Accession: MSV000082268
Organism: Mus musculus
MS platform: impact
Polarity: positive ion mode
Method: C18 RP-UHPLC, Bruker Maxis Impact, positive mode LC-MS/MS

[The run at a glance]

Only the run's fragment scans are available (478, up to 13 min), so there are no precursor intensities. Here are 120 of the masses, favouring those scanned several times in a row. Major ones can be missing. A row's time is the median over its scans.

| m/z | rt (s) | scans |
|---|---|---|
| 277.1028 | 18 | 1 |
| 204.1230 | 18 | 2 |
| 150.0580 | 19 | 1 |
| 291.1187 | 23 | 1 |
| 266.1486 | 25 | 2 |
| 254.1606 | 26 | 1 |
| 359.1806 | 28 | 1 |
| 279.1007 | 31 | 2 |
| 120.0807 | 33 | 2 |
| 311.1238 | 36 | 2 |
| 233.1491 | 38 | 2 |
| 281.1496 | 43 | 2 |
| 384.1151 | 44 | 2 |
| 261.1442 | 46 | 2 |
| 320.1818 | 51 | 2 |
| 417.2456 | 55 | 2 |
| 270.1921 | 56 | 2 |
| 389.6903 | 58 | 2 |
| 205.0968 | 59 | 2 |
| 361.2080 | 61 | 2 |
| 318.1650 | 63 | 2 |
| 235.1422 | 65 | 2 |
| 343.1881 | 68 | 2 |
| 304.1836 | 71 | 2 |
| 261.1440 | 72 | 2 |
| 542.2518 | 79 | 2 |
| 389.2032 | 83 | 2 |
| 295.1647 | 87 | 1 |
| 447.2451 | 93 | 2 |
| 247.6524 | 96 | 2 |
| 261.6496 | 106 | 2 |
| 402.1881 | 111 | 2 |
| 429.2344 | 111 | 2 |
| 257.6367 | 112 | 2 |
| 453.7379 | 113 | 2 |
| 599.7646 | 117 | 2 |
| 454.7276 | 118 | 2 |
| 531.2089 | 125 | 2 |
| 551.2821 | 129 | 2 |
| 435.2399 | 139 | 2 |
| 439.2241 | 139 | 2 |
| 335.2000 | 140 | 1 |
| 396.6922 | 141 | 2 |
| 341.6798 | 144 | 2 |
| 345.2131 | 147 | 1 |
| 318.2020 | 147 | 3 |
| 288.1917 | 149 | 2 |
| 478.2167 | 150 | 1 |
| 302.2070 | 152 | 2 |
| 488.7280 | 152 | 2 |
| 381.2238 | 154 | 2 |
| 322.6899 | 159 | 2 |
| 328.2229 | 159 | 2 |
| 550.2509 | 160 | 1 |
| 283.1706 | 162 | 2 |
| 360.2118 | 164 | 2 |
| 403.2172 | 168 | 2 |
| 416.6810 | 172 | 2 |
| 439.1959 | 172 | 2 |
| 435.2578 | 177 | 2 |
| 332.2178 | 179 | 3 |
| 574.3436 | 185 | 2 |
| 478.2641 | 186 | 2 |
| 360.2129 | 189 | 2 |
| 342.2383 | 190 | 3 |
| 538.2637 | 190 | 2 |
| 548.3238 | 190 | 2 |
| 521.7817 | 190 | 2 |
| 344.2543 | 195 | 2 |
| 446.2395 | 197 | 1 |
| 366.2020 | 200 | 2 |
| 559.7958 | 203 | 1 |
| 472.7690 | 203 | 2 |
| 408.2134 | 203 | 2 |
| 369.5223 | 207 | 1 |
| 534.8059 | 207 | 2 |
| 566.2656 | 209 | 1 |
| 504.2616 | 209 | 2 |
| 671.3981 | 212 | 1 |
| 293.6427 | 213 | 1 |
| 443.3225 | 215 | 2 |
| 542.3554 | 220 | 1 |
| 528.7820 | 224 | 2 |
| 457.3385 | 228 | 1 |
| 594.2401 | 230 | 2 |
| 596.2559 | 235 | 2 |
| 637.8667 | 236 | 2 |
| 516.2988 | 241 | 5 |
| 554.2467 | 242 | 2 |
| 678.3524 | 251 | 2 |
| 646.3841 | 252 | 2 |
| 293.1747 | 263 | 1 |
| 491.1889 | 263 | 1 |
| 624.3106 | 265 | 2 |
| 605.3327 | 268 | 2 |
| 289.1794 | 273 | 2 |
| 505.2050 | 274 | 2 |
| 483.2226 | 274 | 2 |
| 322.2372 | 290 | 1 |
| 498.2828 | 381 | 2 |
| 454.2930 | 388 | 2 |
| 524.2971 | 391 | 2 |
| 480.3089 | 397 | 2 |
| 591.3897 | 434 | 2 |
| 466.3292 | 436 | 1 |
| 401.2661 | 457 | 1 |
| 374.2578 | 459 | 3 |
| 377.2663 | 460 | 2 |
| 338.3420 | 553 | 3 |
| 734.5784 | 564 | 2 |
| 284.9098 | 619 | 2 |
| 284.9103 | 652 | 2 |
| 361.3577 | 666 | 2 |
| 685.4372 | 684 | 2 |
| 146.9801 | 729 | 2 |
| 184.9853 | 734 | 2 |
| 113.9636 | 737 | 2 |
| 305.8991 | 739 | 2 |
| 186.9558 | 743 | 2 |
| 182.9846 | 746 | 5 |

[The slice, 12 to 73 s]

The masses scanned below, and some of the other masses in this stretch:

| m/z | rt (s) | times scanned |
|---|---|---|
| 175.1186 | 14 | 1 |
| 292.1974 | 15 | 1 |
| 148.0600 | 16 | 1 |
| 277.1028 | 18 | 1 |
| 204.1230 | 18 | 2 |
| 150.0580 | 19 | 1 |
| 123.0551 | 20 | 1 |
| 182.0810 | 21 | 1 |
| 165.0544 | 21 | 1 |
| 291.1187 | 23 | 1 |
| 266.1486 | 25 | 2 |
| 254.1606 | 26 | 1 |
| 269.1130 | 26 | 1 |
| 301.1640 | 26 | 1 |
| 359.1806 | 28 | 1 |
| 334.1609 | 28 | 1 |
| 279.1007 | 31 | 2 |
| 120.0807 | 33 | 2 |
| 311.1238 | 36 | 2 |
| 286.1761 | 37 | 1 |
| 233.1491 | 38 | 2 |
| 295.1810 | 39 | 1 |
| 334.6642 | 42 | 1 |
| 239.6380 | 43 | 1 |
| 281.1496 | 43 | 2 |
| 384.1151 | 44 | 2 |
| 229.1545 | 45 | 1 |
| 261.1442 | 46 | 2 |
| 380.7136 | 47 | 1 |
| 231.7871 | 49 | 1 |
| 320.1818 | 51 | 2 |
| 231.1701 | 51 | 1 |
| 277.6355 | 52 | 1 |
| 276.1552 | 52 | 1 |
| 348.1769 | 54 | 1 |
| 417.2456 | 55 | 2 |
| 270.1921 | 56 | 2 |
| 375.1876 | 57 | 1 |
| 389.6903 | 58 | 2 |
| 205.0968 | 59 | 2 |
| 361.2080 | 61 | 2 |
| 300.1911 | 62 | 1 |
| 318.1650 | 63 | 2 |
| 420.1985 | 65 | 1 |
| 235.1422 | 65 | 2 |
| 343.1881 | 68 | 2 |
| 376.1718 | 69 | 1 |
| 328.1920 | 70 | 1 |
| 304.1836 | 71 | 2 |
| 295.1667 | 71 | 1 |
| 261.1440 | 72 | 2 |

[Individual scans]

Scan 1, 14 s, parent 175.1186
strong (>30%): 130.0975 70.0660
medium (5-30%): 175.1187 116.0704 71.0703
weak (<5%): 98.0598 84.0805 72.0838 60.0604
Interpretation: Likely Arginine, NC(N)=NCCCC(N)C(=O)O (C6H14N4O2, [M+H]+). Likely class: Carboxylic acids and derivatives.
Peaks:
  175.1187 = precursor
  130.0975 = C5H12N3O+ (CH3NO lost)
  116.0704 = C5H10NO2+ (piece *CCCC(N)C(=O)O)
  70.0660 = C4H8N+
Possible structures for C6H14N4O2 [M+H]+ (probability):
  0.85 Arginine, NC(N)=NCCCC(N)C(=O)O
  0.15 something else

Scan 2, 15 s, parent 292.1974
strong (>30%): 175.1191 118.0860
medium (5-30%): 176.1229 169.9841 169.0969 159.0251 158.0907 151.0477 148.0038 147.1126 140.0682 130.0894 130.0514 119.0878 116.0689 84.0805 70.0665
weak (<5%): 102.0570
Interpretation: Low-mass fragments fit 147.1126 C6H15N2O2+, 118.0860 C5H12NO2+, 84.0805 C5H10N+. No confident formula. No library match.

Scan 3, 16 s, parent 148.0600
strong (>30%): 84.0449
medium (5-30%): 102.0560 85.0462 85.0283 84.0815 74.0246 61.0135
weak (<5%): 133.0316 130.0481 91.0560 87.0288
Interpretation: C5H10NO4+; most likely C5H9NO4 as [M+H]+. No structure assigned. Likely class: Carboxylic acids and derivatives. A better scan would help confirm this.
Peaks:
  85.0283 = C4H5O2+ (CH5NO2 lost)
  84.0449 = C4H6NO+ (CH2O2 + H2O lost)
Possible structures for C5H9NO4 [M+H]+ (probability):
  0.29 glutamic acid, NC(CCC(=O)O)C(=O)O
  0.10 4-Hydroxyglutamate semialdehyde, NC(CC(O)C=O)C(=O)O
  0.08 2-hydroxyglutaramic acid, NC(=O)CCC(O)C(=O)O
  0.05 3-hydroxypropionyl glycine, O=C(O)CNC(=O)CCO (in silico)
  0.48 something else

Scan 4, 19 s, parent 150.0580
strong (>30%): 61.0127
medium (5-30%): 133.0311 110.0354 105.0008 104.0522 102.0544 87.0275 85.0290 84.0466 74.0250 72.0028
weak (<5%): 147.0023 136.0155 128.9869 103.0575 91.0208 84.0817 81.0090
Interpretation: Composition C5H12NO2S+; not identified further.

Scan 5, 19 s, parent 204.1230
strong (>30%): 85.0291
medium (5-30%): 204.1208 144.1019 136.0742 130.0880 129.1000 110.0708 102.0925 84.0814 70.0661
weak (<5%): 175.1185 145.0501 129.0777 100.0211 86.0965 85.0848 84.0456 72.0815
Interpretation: Composition C9H18NO4+; not identified further. A better scan would help confirm this.
Peaks:
  204.1208 = precursor
  145.0501 = C6H9O4+ (C3H9N lost)
  144.1019 = C7H14NO2+ (C2H4O2 lost)
  85.0291 = C4H5O2+
  84.0814 = C5H10N+
  72.0815 = C4H10N+

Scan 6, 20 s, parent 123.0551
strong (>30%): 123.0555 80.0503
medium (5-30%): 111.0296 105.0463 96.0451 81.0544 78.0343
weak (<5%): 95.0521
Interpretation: Likely Nicotinamide, NC(=O)c1cccnc1 (C6H6N2O, [M+H]+). Likely class: Pyridines and derivatives. A better scan would help confirm this.
Peaks:
  123.0555 = precursor
  96.0451 = C5H6NO+ (HCN lost)
  80.0503 = C5H6N+ (HNCO lost)
  78.0343 = C5H4N+ (CH3NO lost)
Possible structures for C6H6N2O [M+H]+ (probability):
  0.85 Nicotinamide, NC(=O)c1cccnc1
  0.15 something else

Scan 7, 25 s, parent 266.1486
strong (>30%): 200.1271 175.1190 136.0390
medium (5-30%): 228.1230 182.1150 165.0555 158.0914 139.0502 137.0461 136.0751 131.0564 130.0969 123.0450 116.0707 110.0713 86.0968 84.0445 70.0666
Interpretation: Low-mass fragments fit 158.0914 C6H12N3O2+, 139.0502 C6H7N2O2+, 130.0969 C5H12N3O+, 116.0707 C5H10NO2+, 86.0968 C5H12N+, 84.0445 C4H6NO+. No confident formula. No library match.

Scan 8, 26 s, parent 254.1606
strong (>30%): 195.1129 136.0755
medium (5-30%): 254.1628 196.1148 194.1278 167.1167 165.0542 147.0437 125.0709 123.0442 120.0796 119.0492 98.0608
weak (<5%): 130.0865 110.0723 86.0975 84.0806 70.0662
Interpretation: Tentatively Verpacamide A, NC(N)=NCCCC1NC(=O)C2CCCN2C1=O or a related isomer (C11H19N5O2, [M+H]+). Likely class: Carboxylic acids and derivatives.
Peaks:
  254.1628 = precursor
  195.1129 = C10H15N2O2+ (CH5N3 lost)
  194.1278 = C10H16N3O+ (CH4N2O lost)
  136.0755 = C8H10NO+
  130.0865 = C6H12NO2+
  125.0709 = C6H9N2O+
  123.0442 = C7H7O2+
  119.0492 = C8H7O+
  98.0608 = C5H8NO+

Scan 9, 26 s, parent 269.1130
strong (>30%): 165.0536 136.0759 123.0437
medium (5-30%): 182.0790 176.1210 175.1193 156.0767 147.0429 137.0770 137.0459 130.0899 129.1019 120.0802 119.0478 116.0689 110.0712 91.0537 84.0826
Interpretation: Tentatively Ser-Tyr, NC(CO)C(=O)NC(Cc1ccc(O)cc1)C(=O)O or a related isomer (C12H16N2O5, [M+H]+). Likely class: Carboxylic acids and derivatives. A better scan would help confirm this.
Peaks:
  165.0536 = C9H9O3+
  147.0429 = C9H7O2+
  136.0759 = C8H10NO+
  123.0437 = C7H7O2+
  91.0537 = C7H7+

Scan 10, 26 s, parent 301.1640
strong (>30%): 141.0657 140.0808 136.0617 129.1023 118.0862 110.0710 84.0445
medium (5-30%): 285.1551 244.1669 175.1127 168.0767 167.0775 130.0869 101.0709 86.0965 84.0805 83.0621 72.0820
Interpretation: Low-mass fragments fit 141.0657 C6H9N2O2+, 130.0869 C6H12NO2+, 118.0862 C5H12NO2+, 110.0710 C5H8N3+, 101.0709 C4H9N2O+, 86.0965 C5H12N+, 84.0805 C5H10N+, 84.0445 C4H6NO+. No confident formula. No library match.

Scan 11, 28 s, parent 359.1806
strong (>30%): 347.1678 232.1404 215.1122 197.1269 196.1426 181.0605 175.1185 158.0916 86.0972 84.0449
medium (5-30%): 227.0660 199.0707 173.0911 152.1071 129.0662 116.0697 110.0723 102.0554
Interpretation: Best ion formula, uncertain: C16H27N2O7+. This ion alone may not settle the call.
Peaks:
  227.0660 = C9H11N2O5+
  199.0707 = C8H11N2O4+
  181.0605 = C8H9N2O3+
  173.0911 = C7H13N2O3+
  152.1071 = C9H14NO+
  129.0662 = C5H9N2O2+
  116.0697 = C5H10NO2+
  102.0554 = C4H8NO2+
  86.0972 = C5H12N+
  84.0449 = C4H6NO+

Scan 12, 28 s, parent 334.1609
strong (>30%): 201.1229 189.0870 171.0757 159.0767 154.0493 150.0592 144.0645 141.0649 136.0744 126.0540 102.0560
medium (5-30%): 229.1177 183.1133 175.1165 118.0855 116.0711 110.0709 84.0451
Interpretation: Tentatively Ser-Glu-Val, CC(C)C(NC(=O)C(CCC(=O)O)NC(=O)C(N)CO)C(=O)O or a related isomer (C13H23N3O7, [M+H]+).
Peaks:
  229.1177 = C10H17N2O4+
  201.1229 = C9H17N2O3+
  189.0870 = C7H13N2O4+
  183.1133 = C9H15N2O2+
  171.0757 = C7H11N2O3+
  159.0767 = C6H11N2O3+
  154.0493 = C7H8NO3+
  144.0645 = C6H10NO3+
  141.0649 = C6H9N2O2+
  126.0540 = C6H8NO2+
  118.0855 = C5H12NO2+
  116.0711 = C5H10NO2+
  110.0709 = C5H8N3+
  84.0451 = C4H6NO+

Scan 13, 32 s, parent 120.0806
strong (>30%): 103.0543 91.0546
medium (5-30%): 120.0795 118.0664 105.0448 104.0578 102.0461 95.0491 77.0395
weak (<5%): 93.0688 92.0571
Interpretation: Composition C8H10N+; not identified further. A better scan would help confirm this.
Peaks:
  103.0543 = C8H7+ (NH3 lost)
  93.0688 = C7H9+ (HCN lost)
  91.0546 = C7H7+ (CH3N lost)

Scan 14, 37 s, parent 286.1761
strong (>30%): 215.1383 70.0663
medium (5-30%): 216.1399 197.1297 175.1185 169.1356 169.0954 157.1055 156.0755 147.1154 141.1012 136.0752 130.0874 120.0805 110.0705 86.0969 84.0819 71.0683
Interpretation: C13H24N3O4+; most likely C13H23N3O4 as [M+H]+. No structure assigned. A better scan would help confirm this.
Peaks:
  215.1383 = C10H19N2O3+ (C3H5NO lost)
  141.1012 = C7H13N2O+
  136.0752 = C8H10NO+
  110.0705 = C5H8N3+
  86.0969 = C5H12N+

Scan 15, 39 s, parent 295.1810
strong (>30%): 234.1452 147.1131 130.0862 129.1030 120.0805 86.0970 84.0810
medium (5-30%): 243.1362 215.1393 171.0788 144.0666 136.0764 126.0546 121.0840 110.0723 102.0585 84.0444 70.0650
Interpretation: Low-mass fragments fit 130.0862 C6H12NO2+, 86.0970 C5H12N+, 84.0810 C5H10N+, 84.0444 C4H6NO+, 70.0650 C4H8N+. No confident formula. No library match.

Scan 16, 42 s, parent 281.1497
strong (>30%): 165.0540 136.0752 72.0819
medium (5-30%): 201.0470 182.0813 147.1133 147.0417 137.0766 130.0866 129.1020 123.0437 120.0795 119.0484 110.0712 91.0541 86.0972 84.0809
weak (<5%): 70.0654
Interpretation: C14H21N2O4+; most likely C14H20N2O4 as [M+H]+. No structure assigned.
Peaks:
  182.0813 = C9H12NO3+ (C5H9NO lost)
  165.0540 = C9H9O3+
  147.1133 = C6H15N2O2+
  136.0752 = C8H10NO+
  130.0866 = C6H12NO2+
  123.0437 = C7H7O2+
  119.0484 = C8H7O+
  91.0541 = C7H7+
  86.0972 = C5H12N+
  84.0809 = C5H10N+
  70.0654 = C4H8N+

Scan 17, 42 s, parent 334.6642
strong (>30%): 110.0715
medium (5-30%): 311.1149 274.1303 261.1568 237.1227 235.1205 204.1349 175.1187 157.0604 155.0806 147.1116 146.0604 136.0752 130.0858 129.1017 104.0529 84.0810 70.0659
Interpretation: Low-mass fragments fit 84.0810 C5H10N+. No confident formula. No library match.

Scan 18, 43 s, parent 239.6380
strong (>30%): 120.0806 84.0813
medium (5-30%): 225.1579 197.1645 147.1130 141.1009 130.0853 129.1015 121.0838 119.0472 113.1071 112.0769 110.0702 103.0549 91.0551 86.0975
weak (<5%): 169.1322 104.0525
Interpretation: No confident formula. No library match.

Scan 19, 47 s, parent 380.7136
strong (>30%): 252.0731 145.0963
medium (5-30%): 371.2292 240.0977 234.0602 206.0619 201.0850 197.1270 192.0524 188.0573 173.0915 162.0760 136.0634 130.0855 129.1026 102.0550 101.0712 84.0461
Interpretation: Low-mass fragments fit 173.0915 C7H13N2O3+, 145.0963 C6H13N2O2+, 102.0550 C4H8NO2+, 101.0712 C4H9N2O+. No confident formula. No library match.

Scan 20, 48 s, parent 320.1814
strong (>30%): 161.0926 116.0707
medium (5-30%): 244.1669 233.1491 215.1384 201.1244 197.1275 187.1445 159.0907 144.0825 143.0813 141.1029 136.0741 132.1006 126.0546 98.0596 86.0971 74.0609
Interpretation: C13H26N3O6+; most likely C13H25N3O6 as [M+H]+. No structure assigned.
Peaks:
  233.1491 = C10H21N2O4+ (C3H5NO2 lost)
  215.1384 = C10H19N2O3+
  197.1275 = C10H17N2O2+
  187.1445 = C9H19N2O2+
  161.0926 = C6H13N2O3+
  159.0907 = C10H11N2+
  143.0813 = C6H11N2O2+
  141.1029 = C7H13N2O+
  126.0546 = C6H8NO2+
  116.0707 = C5H10NO2+
  98.0596 = C5H8NO+
  86.0971 = C5H12N+
  74.0609 = C3H8NO+
Possible structures for C13H25N3O6 [M+H]+ (probability):
  0.14 Ser-Thr-Ile, CCC(C)C(NC(=O)C(NC(=O)C(N)CO)C(C)O)C(=O)O
  0.10 Ser-Thr-Leu, CC(C)CC(NC(=O)C(NC(=O)C(N)CO)C(C)O)C(=O)O
  0.76 something else

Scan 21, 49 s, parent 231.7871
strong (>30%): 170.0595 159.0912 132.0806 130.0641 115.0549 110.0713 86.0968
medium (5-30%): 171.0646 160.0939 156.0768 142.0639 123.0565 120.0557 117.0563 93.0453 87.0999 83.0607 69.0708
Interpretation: No confident formula. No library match.

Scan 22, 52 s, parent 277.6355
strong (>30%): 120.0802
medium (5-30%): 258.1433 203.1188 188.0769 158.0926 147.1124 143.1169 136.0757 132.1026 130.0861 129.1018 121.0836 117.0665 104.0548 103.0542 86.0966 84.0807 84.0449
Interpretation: No confident formula. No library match.

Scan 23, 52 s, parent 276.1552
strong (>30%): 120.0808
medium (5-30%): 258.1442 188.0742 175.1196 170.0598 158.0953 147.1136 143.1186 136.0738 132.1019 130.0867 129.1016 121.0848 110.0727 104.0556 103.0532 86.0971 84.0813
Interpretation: C11H22N3O5+; most likely C11H21N3O5 as [M+H]+. No structure assigned. Likely class: Carboxylic acids and derivatives.
Peaks:
  258.1442 = C11H20N3O4+ (H2O lost)
  143.1186 = C7H15N2O+
  132.1019 = C6H14NO2+
  130.0867 = C6H12NO2+
  103.0532 = C8H7+
  86.0971 = C5H12N+
  84.0813 = C5H10N+

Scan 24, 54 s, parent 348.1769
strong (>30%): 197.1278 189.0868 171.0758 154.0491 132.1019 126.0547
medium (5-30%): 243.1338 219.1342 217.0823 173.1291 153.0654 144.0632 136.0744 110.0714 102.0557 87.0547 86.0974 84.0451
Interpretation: C14H26N3O7+; most likely C14H25N3O7 as [M+H]+. No structure assigned.
Peaks:
  243.1338 = C11H19N2O4+
  219.1342 = C9H19N2O4+
  217.0823 = C8H13N2O5+
  197.1278 = C10H17N2O2+
  189.0868 = C7H13N2O4+
  173.1291 = C8H17N2O2+
  171.0758 = C7H11N2O3+
  154.0491 = C7H8NO3+
  153.0654 = C7H9N2O2+
  132.1019 = C6H14NO2+
  126.0547 = C6H8NO2+
  110.0714 = C5H8N3+
  102.0557 = C4H8NO2+
  87.0547 = C3H7N2O+
  84.0451 = C4H6NO+
Possible structures for C14H25N3O7 [M+H]+ (probability):
  0.12 Ser-Glu-Leu, CC(C)CC(NC(=O)C(CCC(=O)O)NC(=O)C(N)CO)C(=O)O
  0.10 Ser-Glu-Ile, CCC(C)C(NC(=O)C(CCC(=O)O)NC(=O)C(N)CO)C(=O)O
  0.78 something else

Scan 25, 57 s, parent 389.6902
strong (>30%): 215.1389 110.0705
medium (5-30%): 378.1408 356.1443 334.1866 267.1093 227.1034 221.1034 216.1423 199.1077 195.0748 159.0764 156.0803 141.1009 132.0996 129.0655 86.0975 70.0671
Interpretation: Low-mass fragments fit 159.0764 C6H11N2O3+, 156.0803 C11H10N+, 129.0655 C5H9N2O2+, 110.0705 C5H8N3+. No confident formula. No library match.

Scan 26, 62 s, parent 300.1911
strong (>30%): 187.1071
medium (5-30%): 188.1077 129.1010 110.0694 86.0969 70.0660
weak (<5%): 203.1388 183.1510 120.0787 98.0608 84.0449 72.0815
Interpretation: C14H26N3O4+; most likely C14H25N3O4 as [M+H]+. No structure assigned.
Peaks:
  187.1071 = C8H15N2O3+
  98.0608 = C5H8NO+
  86.0969 = C5H12N+
  70.0660 = C4H8N+
Possible structures for C14H25N3O4 [M+H]+ (probability):
  0.16 Ile-Pro-Ala, CCC(C)C(N)C(=O)N1CCCC1C(=O)NC(C)C(=O)O
  0.11 Leu-Pro-Ala, CC(C)CC(N)C(=O)N1CCCC1C(=O)NC(C)C(=O)O
  0.73 something else

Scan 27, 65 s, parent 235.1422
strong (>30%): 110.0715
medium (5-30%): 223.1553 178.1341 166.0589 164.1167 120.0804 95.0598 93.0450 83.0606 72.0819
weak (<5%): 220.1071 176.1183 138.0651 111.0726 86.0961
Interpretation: Low-mass fragments fit 95.0598 C5H7N2+, 83.0606 C4H7N2+. No confident formula. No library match.

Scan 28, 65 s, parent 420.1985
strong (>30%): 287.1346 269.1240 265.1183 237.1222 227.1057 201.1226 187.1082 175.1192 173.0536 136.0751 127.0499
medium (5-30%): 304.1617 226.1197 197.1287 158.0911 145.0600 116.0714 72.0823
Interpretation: Low-mass fragments fit 145.0600 C5H9N2O3+, 127.0499 C5H7N2O2+. No confident formula. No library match.

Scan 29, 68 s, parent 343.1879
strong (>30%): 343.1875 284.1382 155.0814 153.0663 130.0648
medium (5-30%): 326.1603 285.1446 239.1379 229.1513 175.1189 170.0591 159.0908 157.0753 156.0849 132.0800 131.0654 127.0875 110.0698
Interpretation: Tentatively NC(N)=NCCCC1NC(=O)C(Cc2c[nH]c3ccccc23)NC1=O or a related isomer (C17H22N6O2, [M+H]+). Likely class: Indoles and derivatives.
Peaks:
  343.1875 = precursor
  326.1603 = C17H20N5O2+ (NH3 lost)
  285.1446 = C14H17N6O+ (C3H6O lost)
  284.1382 = C16H18N3O2+ (CH5N3 lost)
  239.1379 = C10H17N5O2+•
  175.1189 = C6H15N4O2+
  170.0591 = C11H8NO+
  159.0908 = C10H11N2+
  157.0753 = C10H9N2+
  155.0814 = C7H11N2O2+
  153.0663 = C7H9N2O2+
  132.0800 = C9H10N+
  130.0648 = C9H8N+

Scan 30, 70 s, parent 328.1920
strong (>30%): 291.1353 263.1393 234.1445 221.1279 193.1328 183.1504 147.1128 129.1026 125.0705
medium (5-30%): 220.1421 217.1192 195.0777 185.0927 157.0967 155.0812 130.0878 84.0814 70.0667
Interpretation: Low-mass fragments fit 147.1128 C6H15N2O2+, 84.0814 C5H10N+. No confident formula. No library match.

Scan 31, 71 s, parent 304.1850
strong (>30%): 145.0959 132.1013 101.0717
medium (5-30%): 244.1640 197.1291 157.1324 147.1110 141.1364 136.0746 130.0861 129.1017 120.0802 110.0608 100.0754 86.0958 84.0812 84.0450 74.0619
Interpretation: C13H26N3O5+; most likely C13H25N3O5 as [M+H]+. No structure assigned.
Peaks:
  244.1640 = C11H22N3O3+ (C2H4O2 lost)
  197.1291 = C10H17N2O2+
  157.1324 = C8H17N2O+
  136.0746 = C8H10NO+
  132.1013 = C6H14NO2+
  130.0861 = C6H12NO2+
  110.0608 = C6H8NO+
  101.0717 = C4H9N2O+
  100.0754 = C5H10NO+
  86.0958 = C5H12N+
  84.0812 = C5H10N+
  84.0450 = C4H6NO+
Possible structures for C13H25N3O5 [M+H]+ (probability):
  0.10 Thr-Ala-Leu, CC(C)CC(NC(=O)C(C)NC(=O)C(N)C(C)O)C(=O)O
  0.10 Thr-Ala-Ile, CCC(C)C(NC(=O)C(C)NC(=O)C(N)C(C)O)C(=O)O
  0.80 something else

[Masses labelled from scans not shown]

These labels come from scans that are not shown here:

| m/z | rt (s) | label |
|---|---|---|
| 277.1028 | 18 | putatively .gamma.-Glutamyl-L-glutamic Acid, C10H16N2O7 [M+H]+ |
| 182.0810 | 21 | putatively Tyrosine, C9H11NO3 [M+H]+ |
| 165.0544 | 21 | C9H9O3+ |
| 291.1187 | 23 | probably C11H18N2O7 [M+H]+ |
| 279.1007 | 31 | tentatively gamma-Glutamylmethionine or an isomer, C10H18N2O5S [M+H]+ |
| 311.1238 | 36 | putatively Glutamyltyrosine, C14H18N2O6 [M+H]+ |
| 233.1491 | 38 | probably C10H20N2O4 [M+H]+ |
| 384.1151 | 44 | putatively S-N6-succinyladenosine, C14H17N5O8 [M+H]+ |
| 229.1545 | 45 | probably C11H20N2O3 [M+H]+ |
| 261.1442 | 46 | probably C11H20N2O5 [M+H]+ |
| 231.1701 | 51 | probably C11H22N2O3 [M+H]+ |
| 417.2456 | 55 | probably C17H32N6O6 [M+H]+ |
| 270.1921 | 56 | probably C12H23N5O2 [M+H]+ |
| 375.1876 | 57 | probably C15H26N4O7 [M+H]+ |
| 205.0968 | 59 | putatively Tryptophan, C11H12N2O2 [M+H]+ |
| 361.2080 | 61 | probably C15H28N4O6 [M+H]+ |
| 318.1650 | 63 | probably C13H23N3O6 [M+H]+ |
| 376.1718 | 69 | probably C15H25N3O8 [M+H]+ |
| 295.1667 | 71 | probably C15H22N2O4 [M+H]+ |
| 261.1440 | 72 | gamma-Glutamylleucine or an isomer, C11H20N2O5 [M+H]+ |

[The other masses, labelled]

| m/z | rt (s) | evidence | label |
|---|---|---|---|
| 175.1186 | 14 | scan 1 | likely Arginine, C6H14N4O2 [M+H]+ |
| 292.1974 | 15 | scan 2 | unknown |
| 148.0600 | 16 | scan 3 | probably C5H9NO4 [M+H]+ |
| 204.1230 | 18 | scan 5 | probably C9H18NO4+ |
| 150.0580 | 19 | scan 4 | probably C5H12NO2S+ |
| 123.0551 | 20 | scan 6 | likely Nicotinamide, C6H6N2O [M+H]+ |
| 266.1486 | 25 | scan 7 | unknown |
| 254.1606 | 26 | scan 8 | tentatively Verpacamide A or an isomer, C11H19N5O2 [M+H]+ |
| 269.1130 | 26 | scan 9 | tentatively Ser-Tyr or an isomer, C12H16N2O5 [M+H]+ |
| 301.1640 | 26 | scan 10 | unknown |
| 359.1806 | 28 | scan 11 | tentatively C16H27N2O7+ |
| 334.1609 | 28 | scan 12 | tentatively Ser-Glu-Val or an isomer, C13H23N3O7 [M+H]+ |
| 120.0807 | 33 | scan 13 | probably C8H10N+ |
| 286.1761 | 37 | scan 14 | probably C13H23N3O4 [M+H]+ |
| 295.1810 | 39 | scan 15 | unknown |
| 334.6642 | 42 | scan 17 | unknown |
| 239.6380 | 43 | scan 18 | unknown |
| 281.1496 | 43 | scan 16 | probably C14H20N2O4 [M+H]+ |
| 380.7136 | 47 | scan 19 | unknown |
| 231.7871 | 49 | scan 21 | unknown |
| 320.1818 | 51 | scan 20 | probably C13H25N3O6 [M+H]+ |
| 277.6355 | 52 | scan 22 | unknown |
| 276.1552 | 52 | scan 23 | probably C11H21N3O5 [M+H]+ |
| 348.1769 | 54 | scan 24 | probably C14H25N3O7 [M+H]+ |
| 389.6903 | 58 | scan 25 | unknown |
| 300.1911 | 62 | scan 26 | probably C14H25N3O4 [M+H]+ |
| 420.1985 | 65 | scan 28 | unknown |
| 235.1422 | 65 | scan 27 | unknown |
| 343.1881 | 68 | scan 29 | tentatively NC(N)=NCCCC1NC(=O)C(Cc2c[nH]c3ccccc23)NC1=O or an isomer, C17H22N6O2 [M+H]+ |
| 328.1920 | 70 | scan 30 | unknown |
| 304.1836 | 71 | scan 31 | probably C13H25N3O5 [M+H]+ |